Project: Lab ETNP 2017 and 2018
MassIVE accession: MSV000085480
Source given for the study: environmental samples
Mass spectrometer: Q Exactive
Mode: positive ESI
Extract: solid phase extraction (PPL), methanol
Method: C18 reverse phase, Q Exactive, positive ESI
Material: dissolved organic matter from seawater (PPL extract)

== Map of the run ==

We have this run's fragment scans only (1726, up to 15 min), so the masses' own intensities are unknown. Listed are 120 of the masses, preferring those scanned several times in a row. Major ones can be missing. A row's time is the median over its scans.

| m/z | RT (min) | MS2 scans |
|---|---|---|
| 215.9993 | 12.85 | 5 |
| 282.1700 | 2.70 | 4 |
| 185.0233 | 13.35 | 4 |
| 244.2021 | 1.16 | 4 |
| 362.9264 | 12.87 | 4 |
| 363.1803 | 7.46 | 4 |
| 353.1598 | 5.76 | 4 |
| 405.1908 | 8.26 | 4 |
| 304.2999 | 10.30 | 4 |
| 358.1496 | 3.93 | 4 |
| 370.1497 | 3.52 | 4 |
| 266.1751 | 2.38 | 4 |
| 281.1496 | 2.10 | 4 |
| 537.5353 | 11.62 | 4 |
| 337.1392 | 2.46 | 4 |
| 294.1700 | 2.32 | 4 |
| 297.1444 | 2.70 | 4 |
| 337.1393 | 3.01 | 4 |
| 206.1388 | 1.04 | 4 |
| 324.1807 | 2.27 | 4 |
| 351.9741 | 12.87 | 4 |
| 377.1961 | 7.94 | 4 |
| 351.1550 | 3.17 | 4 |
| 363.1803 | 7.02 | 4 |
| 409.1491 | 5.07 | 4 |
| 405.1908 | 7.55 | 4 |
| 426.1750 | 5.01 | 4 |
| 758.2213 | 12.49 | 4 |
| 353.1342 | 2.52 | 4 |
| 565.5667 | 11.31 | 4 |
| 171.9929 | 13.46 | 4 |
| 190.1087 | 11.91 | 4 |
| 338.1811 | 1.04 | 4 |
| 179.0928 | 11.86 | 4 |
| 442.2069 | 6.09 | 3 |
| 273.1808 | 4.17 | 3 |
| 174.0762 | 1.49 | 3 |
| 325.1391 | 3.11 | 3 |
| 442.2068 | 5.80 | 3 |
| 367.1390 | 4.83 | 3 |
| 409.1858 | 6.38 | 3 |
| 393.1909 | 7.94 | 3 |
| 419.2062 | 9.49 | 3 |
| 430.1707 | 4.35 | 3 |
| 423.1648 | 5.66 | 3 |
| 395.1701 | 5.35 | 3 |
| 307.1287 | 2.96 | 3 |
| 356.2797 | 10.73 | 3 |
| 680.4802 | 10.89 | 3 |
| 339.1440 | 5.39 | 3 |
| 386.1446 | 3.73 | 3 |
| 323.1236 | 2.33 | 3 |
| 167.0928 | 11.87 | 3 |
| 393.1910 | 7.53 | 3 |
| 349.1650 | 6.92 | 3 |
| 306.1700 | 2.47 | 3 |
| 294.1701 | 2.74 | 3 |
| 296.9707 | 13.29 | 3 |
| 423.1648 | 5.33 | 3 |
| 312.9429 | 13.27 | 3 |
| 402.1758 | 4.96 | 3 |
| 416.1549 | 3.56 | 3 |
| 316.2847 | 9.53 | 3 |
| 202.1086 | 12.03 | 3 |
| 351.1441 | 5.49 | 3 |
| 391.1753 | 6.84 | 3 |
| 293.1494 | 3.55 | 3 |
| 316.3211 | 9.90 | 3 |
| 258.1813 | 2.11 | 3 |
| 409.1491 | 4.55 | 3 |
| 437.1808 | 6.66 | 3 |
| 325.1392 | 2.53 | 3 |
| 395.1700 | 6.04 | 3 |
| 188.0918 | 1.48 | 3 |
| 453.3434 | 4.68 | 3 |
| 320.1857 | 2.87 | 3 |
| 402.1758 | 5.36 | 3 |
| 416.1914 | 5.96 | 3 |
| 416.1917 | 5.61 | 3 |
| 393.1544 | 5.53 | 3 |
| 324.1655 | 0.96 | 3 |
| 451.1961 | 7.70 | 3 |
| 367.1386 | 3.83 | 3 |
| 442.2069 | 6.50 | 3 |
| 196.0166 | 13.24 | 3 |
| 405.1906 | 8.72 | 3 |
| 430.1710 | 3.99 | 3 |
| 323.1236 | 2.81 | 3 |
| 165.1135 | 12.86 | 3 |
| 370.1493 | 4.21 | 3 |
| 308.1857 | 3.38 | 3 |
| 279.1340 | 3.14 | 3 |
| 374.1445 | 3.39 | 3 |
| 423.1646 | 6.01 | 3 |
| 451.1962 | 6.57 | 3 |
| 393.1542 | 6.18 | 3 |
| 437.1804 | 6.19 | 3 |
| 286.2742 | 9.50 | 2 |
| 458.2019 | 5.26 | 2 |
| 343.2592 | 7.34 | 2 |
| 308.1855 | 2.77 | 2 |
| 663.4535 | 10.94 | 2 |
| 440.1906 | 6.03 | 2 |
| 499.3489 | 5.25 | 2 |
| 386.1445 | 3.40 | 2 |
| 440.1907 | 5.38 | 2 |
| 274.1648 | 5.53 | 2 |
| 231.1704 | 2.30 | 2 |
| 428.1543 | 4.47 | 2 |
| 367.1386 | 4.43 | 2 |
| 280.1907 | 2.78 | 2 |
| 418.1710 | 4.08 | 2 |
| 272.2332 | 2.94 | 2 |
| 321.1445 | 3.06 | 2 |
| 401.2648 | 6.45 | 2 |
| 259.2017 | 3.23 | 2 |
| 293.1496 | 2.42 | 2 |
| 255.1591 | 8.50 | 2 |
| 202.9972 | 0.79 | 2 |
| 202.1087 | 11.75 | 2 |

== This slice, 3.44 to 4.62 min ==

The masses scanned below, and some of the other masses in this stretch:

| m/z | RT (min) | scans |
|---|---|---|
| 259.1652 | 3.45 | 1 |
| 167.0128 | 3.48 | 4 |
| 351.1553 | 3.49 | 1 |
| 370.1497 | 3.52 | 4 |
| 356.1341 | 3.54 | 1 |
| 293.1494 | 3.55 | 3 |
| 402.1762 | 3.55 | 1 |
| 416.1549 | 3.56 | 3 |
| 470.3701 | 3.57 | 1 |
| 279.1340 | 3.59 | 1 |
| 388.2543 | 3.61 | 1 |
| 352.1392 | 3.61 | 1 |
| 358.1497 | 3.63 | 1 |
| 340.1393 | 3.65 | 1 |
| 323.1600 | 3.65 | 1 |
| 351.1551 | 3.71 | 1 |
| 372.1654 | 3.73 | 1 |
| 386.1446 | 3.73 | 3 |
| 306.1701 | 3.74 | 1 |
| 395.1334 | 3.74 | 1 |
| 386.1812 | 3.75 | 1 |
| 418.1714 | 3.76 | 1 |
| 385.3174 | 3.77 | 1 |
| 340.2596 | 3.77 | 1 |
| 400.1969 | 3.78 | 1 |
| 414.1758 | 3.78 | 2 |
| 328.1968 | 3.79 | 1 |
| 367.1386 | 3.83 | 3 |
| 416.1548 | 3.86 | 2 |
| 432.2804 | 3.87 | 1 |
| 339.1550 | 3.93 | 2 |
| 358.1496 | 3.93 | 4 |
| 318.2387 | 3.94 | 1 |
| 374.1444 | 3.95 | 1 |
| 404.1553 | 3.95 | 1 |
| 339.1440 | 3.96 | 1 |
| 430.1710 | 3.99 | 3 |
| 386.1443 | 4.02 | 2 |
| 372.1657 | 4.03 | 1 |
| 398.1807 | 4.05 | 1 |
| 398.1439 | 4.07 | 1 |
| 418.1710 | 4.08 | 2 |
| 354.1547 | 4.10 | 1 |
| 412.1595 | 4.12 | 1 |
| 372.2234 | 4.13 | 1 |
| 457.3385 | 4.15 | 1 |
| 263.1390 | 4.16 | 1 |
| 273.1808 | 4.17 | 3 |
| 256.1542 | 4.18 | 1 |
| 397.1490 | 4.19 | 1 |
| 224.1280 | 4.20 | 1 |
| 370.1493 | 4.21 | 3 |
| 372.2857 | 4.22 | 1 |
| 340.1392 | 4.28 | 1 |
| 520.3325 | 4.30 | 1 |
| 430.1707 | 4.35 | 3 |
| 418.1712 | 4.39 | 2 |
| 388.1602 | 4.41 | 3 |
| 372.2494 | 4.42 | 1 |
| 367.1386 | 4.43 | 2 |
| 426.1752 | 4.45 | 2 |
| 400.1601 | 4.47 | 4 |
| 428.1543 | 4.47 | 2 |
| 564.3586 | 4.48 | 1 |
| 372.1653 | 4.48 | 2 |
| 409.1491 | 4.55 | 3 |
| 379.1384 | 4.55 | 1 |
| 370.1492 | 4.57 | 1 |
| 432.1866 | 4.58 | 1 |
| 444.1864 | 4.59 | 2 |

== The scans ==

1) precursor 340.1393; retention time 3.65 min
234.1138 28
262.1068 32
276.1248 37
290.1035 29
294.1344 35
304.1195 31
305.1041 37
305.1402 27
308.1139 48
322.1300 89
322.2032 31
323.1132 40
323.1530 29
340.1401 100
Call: C16H22NO7+; most likely C16H21NO7 as [M+H]+. No structure assigned. Confidence 0.70.
Peak assignments:
- 340.1401 precursor
- 323.1132 C16H19O7+ (loss of NH3)
- 322.1300 C16H20NO6+ (loss of H2O)
- 308.1139 C15H18NO6+ (loss of CH4O)
- 294.1344 C15H20NO5+ (loss of CH2O2)
- 290.1035 C15H16NO5+
- 262.1068 C14H16NO4+ (loss of C2H6O3)

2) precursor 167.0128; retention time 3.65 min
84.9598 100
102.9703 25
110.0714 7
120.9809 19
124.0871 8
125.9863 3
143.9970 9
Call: Likely inorganic or metal-containing ion. Confidence 0.80.

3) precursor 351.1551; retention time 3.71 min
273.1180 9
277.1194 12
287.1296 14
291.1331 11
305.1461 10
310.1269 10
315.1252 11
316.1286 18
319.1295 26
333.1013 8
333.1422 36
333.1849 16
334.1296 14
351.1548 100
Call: Best ion formula, uncertain: C17H23N2O6+. Confidence 0.75.
Peak assignments:
- 351.1548 precursor
- 334.1296 C17H20NO6+ (loss of NH3)
- 319.1295 C16H19N2O5+ (loss of CH4O)
- 291.1331 C15H19N2O4+ (loss of C2H4O2)
- 277.1194 C14H17N2O4+ (loss of C3H6O2)

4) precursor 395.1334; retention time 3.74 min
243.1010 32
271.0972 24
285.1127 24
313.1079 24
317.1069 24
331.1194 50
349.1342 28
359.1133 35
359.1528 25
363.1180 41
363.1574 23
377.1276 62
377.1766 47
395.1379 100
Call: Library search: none. No confident formula. Mass differences fit 2 H2O to 359.1133.

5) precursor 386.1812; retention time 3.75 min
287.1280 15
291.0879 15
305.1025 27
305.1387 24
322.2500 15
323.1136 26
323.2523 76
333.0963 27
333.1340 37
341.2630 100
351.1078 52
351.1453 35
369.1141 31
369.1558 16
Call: C18H28NO8+; most likely C18H24O8 as [M+NH4]+. No structure assigned.

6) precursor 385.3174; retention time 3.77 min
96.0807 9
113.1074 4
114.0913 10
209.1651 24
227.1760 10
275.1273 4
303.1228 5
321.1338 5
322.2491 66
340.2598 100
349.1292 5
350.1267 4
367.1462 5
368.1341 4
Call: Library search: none. Formula candidates: C20H41N4O3+ 0.42. Mass differences fit C2H7N to 340.2598. Low-mass fragments fit 114.0913 C6H12NO+, 96.0807 C6H10N+.

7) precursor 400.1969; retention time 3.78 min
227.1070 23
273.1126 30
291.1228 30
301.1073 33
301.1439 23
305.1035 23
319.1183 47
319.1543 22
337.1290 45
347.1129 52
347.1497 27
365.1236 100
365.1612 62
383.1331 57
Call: C19H30NO8+; most likely C19H26O8 as [M+NH4]+. No structure assigned. Confidence 0.93.
Peak assignments:
- 365.1612 C19H25O7+ (loss of H2O + NH3)
- 347.1497 C19H23O6+ (loss of 2 H2O + NH3)
- 337.1290 C17H21O7+
- 319.1543 C18H23O5+
- 319.1183 C17H19O6+
- 301.1439 C18H21O4+
- 301.1073 C17H17O5+
- 291.1228 C16H19O5+
- 273.1126 C16H17O4+

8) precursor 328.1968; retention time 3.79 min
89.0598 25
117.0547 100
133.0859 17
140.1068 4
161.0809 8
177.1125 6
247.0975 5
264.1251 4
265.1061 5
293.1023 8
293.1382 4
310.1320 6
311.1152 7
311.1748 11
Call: [M+NH4]+ of C13H26O8; a weak lead is COC(=O)COCCOCCOCCOCCOCCO or something close to it. Confidence 0.52.
Structure candidates for C13H26O8 [M+NH4]+, most likely first:
- COC(=O)COCCOCCOCCOCCOCCO 0.24
- none of these 0.76
Peak assignments:
- 177.1125 C8H17O4+
- 161.0809 C7H13O4+
- 133.0859 C6H13O3+
- 117.0547 C5H9O3+
- 89.0598 C4H9O2+

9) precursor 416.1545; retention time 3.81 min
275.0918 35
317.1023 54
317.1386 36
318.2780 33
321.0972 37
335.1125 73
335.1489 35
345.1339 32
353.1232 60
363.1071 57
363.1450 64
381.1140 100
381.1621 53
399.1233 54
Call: C18H26NO10+; most likely C18H22O10 as [M+NH4]+. No structure assigned. Confidence 0.97.
Peak assignments:
- 363.1071 C18H19O8+ (loss of 2 H2O + NH3)
- 353.1232 C17H21O8+ (loss of CH5NO2)
- 335.1125 C17H19O7+
- 321.0972 C16H17O7+
- 317.1023 C17H17O6+
- 275.0918 C15H15O5+

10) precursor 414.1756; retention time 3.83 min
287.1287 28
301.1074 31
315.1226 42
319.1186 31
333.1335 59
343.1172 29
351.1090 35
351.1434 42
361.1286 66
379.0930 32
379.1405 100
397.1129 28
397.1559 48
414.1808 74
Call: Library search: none. Formula candidates: C19H28NO9+ 0.65. If right, neutral C19H24O9, [M+NH4]+. Assuming C19H28NO9+: fragments: 379.1405 C19H23O8+, 361.1286 C19H21O7+, 351.1434 C18H23O7+, 351.1090 C17H19O8+, 343.1172 C19H19O6+, 333.1335 C18H21O6+, 319.1186 C17H19O6+, 315.1226 C18H19O5+, 301.1074 C17H17O5+, 287.1287 C17H19O4+.

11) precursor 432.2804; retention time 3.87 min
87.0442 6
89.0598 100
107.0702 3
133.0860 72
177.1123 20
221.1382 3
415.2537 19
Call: [M+NH4]+ of C18H38O10, probably Nonaethylene glycol, OCCOCCOCCOCCOCCOCCOCCOCCOCCO. Confidence 0.87.
Structure candidates for C18H38O10 [M+NH4]+, most likely first:
- Nonaethylene glycol, OCCOCCOCCOCCOCCOCCOCCOCCOCCO 0.87
- none of these 0.13
Peak assignments:
- 415.2537 C18H39O10+ (loss of NH3)
- 177.1123 C8H17O4+
- 133.0860 C6H13O3+
- 89.0598 C4H9O2+
- 87.0442 C4H7O2+

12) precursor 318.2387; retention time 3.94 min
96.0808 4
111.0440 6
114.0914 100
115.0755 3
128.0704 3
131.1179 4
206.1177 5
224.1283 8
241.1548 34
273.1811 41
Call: C15H32N3O4+; most likely C15H28N2O4 as [M+NH4]+. No structure assigned. Confidence 0.75.
Peak assignments:
- 273.1811 C13H25N2O4+ (loss of C2H7N)
- 241.1548 C12H21N2O3+
- 131.1179 C6H15N2O+
- 114.0914 C6H12NO+
- 111.0440 C6H7O2+
- 96.0808 C6H10N+

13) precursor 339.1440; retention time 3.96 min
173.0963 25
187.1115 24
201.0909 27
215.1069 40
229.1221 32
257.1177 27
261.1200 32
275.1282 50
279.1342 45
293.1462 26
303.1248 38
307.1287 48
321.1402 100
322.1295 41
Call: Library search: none. No confident formula. Mass differences fit CH2O2 + H2O to 275.1282.

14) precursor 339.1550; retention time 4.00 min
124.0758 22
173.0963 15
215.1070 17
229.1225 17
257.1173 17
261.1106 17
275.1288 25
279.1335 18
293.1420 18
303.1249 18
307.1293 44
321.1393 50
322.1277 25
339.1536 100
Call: Best ion formula, uncertain: C16H23N2O6+. Confidence 0.65.
Peak assignments:
- 339.1536 precursor
- 322.1277 C16H20NO6+ (loss of NH3)
- 307.1293 C15H19N2O5+ (loss of CH4O)
- 279.1335 C14H19N2O4+ (loss of C2H4O2)
- 229.1225 C15H17O2+
- 215.1070 C14H15O2+
- 173.0963 C12H13O+
- 124.0758 C7H10NO+

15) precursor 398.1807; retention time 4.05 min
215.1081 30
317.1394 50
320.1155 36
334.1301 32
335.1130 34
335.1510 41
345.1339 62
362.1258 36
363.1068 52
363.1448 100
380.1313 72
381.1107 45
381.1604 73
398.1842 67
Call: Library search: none. No confident formula. Mass differences fit H2O + NH3 to 363.1448.

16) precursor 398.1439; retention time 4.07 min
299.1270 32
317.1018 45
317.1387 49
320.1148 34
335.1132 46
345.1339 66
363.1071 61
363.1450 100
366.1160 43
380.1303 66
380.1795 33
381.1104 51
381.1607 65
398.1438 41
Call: The ion is C18H24NO9+.

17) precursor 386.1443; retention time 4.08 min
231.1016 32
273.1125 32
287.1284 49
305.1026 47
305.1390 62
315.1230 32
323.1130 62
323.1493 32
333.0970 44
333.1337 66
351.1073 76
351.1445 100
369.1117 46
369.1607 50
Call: C17H24NO9+; most likely C17H20O9 as [M+NH4]+. No structure assigned. Confidence 0.92.
Peak assignments:
- 351.1073 C17H19O8+ (loss of H2O + NH3)
- 333.0970 C17H17O7+ (loss of 2 H2O + NH3)
- 323.1130 C16H19O7+ (loss of CH5NO2)
- 305.1026 C16H17O6+
- 273.1125 C16H17O4+
- 231.1016 C14H15O3+

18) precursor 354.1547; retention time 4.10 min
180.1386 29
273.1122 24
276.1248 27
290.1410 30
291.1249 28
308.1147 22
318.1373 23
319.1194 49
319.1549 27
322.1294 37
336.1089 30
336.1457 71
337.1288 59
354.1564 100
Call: The ion is C17H24NO7+.

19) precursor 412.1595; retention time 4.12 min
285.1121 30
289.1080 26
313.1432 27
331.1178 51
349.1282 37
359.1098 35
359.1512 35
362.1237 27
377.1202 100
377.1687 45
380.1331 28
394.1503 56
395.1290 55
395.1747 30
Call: The ion is C19H26NO9+. Confidence 0.98.
Peak assignments:
- 394.1503 C19H24NO8+ (loss of H2O)
- 380.1331 C18H22NO8+ (loss of CH4O)
- 362.1237 C18H20NO7+
- 349.1282 C18H21O7+ (loss of CH5NO2)
- 331.1178 C18H19O6+
- 289.1080 C16H17O5+
- 285.1121 C17H17O4+

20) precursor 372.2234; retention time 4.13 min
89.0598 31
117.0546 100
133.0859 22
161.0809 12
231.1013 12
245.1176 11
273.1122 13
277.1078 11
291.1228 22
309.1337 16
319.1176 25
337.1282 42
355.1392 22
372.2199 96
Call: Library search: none. No confident formula. Low-mass fragments fit 133.0859 C6H13O3+, 117.0546 C5H9O3+, 89.0598 C4H9O2+.

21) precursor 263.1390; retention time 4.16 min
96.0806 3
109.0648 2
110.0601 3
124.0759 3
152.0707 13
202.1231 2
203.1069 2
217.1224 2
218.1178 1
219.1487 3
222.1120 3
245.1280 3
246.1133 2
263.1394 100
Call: The ion is C14H19N2O3+. This scan alone may not settle the call. Confidence 0.94.
Peak assignments:
- 263.1394 precursor
- 246.1133 C14H16NO3+ (loss of NH3)
- 245.1280 C14H17N2O2+ (loss of H2O)
- 222.1120 C12H16NO3+ (loss of C2H3N)
- 219.1487 C13H19N2O+ (loss of CO2)
- 218.1178 C13H16NO2+ (loss of CH3NO)
- 203.1069 C13H15O2+ (loss of CH4N2O)
- 202.1231 C13H16NO+ (loss of CH3NO2)
- 152.0707 C8H10NO2+
- 124.0759 C7H10NO+
- 110.0601 C6H8NO+
- 109.0648 C7H9O+
- 96.0806 C6H10N+

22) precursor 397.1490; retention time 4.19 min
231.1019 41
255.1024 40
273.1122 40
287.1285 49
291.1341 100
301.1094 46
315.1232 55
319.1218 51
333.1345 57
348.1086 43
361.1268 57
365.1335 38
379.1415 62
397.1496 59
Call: C19H25O9+; most likely C19H24O9 as [M+H]+. No structure assigned. Confidence 0.93.
Peak assignments:
- 397.1496 precursor
- 333.1345 C18H21O6+ (loss of CH2O2 + H2O)
- 315.1232 C18H19O5+
- 287.1285 C17H19O4+
- 273.1122 C16H17O4+
- 255.1024 C16H15O3+
- 231.1019 C14H15O3+

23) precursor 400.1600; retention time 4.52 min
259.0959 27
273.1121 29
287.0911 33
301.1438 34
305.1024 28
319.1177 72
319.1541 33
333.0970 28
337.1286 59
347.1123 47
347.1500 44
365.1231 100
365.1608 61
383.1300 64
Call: The ion is C18H26NO9+. Confidence 1.00.
Peak assignments:
- 365.1231 C18H21O8+ (loss of H2O + NH3)
- 347.1123 C18H19O7+ (loss of 2 H2O + NH3)
- 337.1286 C17H21O7+ (loss of CH5NO2)
- 333.0970 C17H17O7+
- 319.1177 C17H19O6+
- 305.1024 C16H17O6+
- 287.0911 C16H15O5+
- 273.1121 C16H17O4+
- 259.0959 C15H15O4+

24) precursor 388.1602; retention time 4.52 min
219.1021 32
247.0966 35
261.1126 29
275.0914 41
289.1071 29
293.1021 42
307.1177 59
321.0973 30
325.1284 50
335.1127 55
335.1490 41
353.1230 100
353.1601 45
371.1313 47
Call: C17H26NO9+; most likely C17H22O9 as [M+NH4]+. No structure assigned. Confidence 0.98. Class: Prenol lipids.
Peak assignments:
- 353.1230 C17H21O8+ (loss of H2O + NH3)
- 335.1127 C17H19O7+ (loss of 2 H2O + NH3)
- 325.1284 C16H21O7+ (loss of CH5NO2)
- 321.0973 C16H17O7+
- 307.1177 C16H19O6+
- 293.1021 C15H17O6+
- 289.1071 C16H17O5+
- 275.0914 C15H15O5+
- 261.1126 C15H17O4+
- 247.0966 C14H15O4+
- 219.1021 C13H15O3+

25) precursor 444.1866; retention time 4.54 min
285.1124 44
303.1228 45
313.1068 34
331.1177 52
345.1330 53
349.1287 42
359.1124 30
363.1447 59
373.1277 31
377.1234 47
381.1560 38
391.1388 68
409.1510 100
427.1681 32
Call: C20H30NO10+; most likely C20H26O10 as [M+NH4]+. No structure assigned. Confidence 0.95.
Peak assignments:
- 409.1510 C20H25O9+ (loss of H2O + NH3)
- 391.1388 C20H23O8+ (loss of 2 H2O + NH3)
- 381.1560 C19H25O8+ (loss of CH5NO2)
- 377.1234 C19H21O8+
- 373.1277 C20H21O7+
- 363.1447 C19H23O7+
- 359.1124 C19H19O7+
- 349.1287 C18H21O7+
- 345.1330 C19H21O6+
- 331.1177 C18H19O6+
- 313.1068 C18H17O5+
- 303.1228 C17H19O5+
- 285.1124 C17H17O4+

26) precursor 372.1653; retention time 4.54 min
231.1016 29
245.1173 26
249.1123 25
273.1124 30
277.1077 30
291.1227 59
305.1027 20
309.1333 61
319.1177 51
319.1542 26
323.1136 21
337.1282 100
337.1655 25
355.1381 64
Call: The ion is C17H26NO8+. Confidence 1.00.
Peak assignments:
- 355.1381 C17H23O8+ (loss of NH3)
- 337.1282 C17H21O7+ (loss of H2O + NH3)
- 323.1136 C16H19O7+
- 319.1177 C17H19O6+ (loss of 2 H2O + NH3)
- 309.1333 C16H21O6+ (loss of CH5NO2)
- 305.1027 C16H17O6+
- 291.1227 C16H19O5+
- 277.1077 C15H17O5+
- 273.1124 C16H17O4+
- 249.1123 C14H17O4+
- 245.1173 C15H17O3+
- 231.1016 C14H15O3+

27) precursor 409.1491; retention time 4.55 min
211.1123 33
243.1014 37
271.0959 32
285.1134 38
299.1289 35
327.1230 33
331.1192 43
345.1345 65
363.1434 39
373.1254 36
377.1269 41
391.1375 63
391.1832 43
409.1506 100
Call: C20H25O9+; most likely C20H24O9 as [M+H]+. No structure assigned. Confidence 0.94.
Peak assignments:
- 409.1506 precursor
- 391.1375 C20H23O8+ (loss of H2O)
- 363.1434 C19H23O7+ (loss of CH2O2)
- 345.1345 C19H21O6+ (loss of CH2O2 + H2O)
- 331.1192 C18H19O6+ (loss of C2H6O3)
- 327.1230 C19H19O5+
- 299.1289 C18H19O4+
- 285.1134 C17H17O4+
- 271.0959 C16H15O4+
- 243.1014 C15H15O3+
- 211.1123 C15H15O+

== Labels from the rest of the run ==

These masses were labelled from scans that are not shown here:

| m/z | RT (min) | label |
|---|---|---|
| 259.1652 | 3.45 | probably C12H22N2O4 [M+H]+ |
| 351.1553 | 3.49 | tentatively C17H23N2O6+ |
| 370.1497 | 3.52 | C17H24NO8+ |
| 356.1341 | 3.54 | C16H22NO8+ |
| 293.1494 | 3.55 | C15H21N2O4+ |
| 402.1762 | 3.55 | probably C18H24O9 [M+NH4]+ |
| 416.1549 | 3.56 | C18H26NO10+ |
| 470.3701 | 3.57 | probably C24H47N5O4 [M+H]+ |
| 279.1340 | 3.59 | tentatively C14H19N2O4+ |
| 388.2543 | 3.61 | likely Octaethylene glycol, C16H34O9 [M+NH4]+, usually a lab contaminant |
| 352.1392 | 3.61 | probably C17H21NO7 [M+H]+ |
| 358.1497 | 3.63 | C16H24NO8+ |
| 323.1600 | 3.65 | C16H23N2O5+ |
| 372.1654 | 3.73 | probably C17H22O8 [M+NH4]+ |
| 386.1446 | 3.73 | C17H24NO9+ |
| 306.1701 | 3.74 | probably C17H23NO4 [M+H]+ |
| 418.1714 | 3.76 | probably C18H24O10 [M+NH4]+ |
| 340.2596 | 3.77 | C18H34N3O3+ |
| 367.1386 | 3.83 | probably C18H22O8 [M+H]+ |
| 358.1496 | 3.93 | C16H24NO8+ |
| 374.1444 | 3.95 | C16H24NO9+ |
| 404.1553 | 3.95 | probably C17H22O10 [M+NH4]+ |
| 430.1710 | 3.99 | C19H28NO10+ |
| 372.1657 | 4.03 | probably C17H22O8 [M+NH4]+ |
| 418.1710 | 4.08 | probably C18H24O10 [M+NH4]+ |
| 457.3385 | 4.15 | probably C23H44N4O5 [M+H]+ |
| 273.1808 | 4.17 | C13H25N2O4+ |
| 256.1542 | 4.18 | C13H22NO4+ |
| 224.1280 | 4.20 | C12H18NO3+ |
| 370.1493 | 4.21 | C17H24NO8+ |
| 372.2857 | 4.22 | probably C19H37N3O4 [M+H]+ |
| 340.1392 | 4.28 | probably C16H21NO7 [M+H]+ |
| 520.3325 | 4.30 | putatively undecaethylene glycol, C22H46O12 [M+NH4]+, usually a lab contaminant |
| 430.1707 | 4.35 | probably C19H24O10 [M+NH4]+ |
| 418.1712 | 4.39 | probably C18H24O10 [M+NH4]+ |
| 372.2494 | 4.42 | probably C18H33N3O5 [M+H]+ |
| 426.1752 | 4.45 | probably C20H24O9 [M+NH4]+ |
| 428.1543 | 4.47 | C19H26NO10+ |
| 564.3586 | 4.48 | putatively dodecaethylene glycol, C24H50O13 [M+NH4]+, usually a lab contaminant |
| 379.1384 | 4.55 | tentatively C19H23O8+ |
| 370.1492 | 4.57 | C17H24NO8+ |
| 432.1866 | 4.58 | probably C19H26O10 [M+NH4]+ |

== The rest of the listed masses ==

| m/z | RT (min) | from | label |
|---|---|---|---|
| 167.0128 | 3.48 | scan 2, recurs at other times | probably an inorganic or metal-containing ion (perhaps background, or a peak's tail) |
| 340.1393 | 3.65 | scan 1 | probably C16H21NO7 [M+H]+ |
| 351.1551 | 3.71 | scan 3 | tentatively C17H23N2O6+ |
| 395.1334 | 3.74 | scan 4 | not assigned |
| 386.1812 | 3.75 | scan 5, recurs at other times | probably C18H24O8 [M+NH4]+ (perhaps background, or a peak's tail) |
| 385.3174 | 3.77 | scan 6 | not assigned |
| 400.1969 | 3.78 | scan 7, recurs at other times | probably C19H26O8 [M+NH4]+ (perhaps background, or a peak's tail) |
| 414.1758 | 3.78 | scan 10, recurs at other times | not assigned (perhaps background, or a peak's tail) |
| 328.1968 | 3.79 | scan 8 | tentatively COC(=O)COCCOCCOCCOCCOCCO or an isomer, C13H26O8 [M+NH4]+, usually a lab contaminant |
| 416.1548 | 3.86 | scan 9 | probably C18H22O10 [M+NH4]+ |
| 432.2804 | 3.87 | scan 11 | likely Nonaethylene glycol, C18H38O10 [M+NH4]+, usually a lab contaminant |
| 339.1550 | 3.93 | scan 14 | tentatively C16H23N2O6+ |
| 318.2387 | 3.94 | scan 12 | probably C15H28N2O4 [M+NH4]+ |
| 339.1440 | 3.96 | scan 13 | not assigned |
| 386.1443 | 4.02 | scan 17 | probably C17H20O9 [M+NH4]+ |
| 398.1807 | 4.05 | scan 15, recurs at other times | not assigned (perhaps background, or a peak's tail) |
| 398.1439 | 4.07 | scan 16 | probably C18H24NO9+ |
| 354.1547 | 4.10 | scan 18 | probably C17H24NO7+ |
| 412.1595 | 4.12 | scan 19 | C19H26NO9+ |
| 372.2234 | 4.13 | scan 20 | not assigned |
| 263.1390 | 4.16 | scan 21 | probably C14H19N2O3+ |
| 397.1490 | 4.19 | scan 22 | probably C19H24O9 [M+H]+ |
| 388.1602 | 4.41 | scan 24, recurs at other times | probably C17H22O9 [M+NH4]+ (perhaps background, or a peak's tail) |
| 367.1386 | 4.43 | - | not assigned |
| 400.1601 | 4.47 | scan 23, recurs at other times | C18H26NO9+ (perhaps background, or a peak's tail) |
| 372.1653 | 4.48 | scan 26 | C17H26NO8+ |
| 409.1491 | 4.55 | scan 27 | probably C20H24O9 [M+H]+ |
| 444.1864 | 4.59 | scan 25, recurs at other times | probably C20H26O10 [M+NH4]+ (perhaps background, or a peak's tail) |